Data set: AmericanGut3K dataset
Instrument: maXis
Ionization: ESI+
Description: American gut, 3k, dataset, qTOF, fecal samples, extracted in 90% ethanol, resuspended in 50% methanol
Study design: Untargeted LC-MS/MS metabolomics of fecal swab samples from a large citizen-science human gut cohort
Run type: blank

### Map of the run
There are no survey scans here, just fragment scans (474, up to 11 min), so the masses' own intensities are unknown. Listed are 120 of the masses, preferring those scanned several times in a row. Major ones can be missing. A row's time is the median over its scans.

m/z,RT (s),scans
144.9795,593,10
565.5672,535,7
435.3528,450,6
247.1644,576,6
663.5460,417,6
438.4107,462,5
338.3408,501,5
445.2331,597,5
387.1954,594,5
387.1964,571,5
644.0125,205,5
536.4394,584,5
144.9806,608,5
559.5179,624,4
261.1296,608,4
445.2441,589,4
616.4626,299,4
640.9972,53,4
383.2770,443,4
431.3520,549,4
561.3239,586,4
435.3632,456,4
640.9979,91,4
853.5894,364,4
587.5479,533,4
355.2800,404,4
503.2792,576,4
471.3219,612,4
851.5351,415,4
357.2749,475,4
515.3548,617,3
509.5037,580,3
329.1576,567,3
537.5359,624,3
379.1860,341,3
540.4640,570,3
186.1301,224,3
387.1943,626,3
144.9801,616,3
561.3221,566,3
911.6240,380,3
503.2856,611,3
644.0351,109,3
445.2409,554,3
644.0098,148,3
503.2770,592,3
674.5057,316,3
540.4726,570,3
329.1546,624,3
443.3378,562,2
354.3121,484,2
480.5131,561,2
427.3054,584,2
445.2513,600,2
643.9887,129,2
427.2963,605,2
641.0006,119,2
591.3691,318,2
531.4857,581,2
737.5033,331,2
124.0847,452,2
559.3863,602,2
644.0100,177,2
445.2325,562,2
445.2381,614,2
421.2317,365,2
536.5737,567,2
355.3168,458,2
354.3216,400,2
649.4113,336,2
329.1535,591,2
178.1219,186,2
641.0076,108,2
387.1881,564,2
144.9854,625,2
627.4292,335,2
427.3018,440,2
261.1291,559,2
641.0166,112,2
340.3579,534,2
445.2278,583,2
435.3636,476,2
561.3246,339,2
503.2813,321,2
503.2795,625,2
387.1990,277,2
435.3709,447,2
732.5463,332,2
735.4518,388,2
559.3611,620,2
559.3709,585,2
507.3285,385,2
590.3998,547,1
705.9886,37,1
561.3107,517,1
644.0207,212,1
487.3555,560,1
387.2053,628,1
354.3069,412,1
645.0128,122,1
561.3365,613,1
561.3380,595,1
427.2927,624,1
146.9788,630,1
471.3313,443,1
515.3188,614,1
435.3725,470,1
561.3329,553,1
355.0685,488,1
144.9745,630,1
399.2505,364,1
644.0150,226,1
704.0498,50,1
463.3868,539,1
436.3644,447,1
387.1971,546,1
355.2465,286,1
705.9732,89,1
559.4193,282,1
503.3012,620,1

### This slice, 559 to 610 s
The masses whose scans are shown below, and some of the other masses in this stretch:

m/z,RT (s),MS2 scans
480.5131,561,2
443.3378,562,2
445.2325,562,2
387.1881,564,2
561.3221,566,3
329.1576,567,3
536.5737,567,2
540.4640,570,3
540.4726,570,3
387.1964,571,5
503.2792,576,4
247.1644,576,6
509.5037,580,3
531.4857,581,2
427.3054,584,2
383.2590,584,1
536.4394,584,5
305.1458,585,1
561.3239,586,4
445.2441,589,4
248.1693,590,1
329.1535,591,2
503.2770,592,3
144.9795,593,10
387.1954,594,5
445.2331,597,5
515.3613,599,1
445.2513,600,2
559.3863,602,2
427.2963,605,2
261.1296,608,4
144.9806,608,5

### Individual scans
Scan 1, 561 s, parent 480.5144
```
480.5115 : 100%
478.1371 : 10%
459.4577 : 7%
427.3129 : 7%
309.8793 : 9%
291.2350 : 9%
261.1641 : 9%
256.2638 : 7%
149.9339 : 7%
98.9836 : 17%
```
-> Tentative composition C32H66NO+. This scan alone may not settle the call.

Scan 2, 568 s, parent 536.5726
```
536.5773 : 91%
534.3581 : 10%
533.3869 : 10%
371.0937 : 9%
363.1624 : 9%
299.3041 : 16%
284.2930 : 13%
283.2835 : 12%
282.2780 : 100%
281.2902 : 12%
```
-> Tentative composition C36H74NO+. This scan alone may not settle the call.
Annotated peaks:
- 536.5773 = precursor
- 284.2930 = C18H38NO+
- 282.2780 = C18H36NO+
Possible structures for C36H73NO [M+H]+ (probability):
- N-octadecyloctadecan-1-imine oxide, CCCCCCCCCCCCCCCCCC=[N+]([O-])CCCCCCCCCCCCCCCCCC (0.10)
- N-octadecyloctadecanamide, CCCCCCCCCCCCCCCCCCNC(=O)CCCCCCCCCCCCCCCCC (0.06)
- 16-methyl-N-(16-methylheptadecyl)heptadecanamide, CC(C)CCCCCCCCCCCCCCCNC(=O)CCCCCCCCCCCCCCC(C)C (0.03)
- none of these (0.81)

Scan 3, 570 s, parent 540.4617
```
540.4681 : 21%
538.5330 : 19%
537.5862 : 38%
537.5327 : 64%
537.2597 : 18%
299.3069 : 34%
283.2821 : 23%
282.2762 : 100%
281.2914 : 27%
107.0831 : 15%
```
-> Tentative composition C32H62NO5+. Much of the strong signal is not assigned to this ion.

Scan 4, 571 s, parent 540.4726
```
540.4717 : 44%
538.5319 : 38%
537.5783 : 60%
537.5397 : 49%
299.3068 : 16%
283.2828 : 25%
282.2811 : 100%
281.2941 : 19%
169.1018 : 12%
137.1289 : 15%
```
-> By mass alone: 169.1018 C13H13+.

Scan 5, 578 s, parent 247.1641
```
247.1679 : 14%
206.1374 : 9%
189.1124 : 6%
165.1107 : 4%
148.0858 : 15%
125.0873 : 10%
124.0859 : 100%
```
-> Ion formula C11H23N2O4+; adduct and structure open. This scan alone may not settle the call. Much of the strong signal is not assigned to this ion.

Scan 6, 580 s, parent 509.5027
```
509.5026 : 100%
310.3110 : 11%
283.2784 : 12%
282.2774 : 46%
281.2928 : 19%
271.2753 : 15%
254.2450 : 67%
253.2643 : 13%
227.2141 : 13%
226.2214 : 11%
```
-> Ion formula C32H65N2O2+; adduct and structure open. This scan alone may not settle the call.

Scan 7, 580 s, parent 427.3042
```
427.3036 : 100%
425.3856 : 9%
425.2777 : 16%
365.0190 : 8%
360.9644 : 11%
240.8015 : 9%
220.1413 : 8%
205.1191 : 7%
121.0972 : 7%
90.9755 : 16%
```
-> Tentative composition C22H44NaO6+. This scan alone may not settle the call.

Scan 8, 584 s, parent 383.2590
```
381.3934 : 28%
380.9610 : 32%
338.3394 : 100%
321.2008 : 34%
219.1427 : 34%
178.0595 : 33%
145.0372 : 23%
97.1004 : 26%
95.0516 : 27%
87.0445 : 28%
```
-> By mass alone: 97.1004 C7H13+, 87.0445 C4H7O2+.

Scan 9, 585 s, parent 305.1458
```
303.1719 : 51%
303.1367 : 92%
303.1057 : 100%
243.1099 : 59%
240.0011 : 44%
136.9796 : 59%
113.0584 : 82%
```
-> Tentative composition C14H22N2NaO4+. This scan alone may not settle the call.

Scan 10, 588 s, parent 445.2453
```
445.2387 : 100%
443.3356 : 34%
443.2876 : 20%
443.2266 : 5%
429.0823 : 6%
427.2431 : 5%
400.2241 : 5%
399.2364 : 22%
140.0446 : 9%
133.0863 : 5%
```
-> Neutral losses: CH3NO to 400.2241. By mass alone: 140.0446 C5H6N3O2+, 133.0863 C6H13O3+.

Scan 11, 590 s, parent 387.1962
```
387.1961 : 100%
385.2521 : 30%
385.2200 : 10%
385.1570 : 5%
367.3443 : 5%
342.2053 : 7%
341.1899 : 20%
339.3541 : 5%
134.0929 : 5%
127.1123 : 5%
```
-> Neutral losses: CH2O2 to 341.1899. By mass alone: 127.1123 C8H15O+.

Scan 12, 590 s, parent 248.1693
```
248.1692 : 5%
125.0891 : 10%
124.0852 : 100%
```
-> Tentative composition C12H19N6+. What was isolated is the M+1 isotope of that ion.

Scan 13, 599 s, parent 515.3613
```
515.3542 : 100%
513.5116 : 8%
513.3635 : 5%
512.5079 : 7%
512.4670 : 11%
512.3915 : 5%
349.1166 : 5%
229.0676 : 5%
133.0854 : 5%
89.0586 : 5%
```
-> Tentative composition C28H51O8+. This scan alone may not settle the call.

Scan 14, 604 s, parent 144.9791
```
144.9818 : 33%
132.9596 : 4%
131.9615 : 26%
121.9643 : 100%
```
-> Reads as inorganic or metal-containing ion.

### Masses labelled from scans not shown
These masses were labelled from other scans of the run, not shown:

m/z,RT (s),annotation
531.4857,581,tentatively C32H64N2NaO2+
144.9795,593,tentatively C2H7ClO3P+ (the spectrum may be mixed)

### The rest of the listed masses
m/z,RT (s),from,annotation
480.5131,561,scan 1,tentatively C32H66NO+
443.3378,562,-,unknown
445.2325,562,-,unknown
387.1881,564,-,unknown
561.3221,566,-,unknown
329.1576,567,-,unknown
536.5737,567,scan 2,tentatively C36H74NO+
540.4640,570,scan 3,tentatively C32H62NO5+ (the spectrum may be mixed)
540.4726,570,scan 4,unknown
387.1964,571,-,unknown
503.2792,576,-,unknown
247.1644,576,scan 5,probably C11H23N2O4+ (the spectrum may be mixed)
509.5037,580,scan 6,probably C32H65N2O2+
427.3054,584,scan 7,tentatively C22H44NaO6+
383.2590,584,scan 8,unknown
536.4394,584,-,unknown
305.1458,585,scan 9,tentatively C14H22N2NaO4+
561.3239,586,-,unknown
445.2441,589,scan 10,unknown
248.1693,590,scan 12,perhaps an isotope peak of C12H19N6+
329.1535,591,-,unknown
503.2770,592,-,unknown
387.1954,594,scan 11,unknown
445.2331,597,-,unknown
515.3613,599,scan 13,tentatively C28H51O8+
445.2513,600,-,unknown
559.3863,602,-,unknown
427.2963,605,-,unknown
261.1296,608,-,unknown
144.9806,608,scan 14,probably an inorganic or metal-containing ion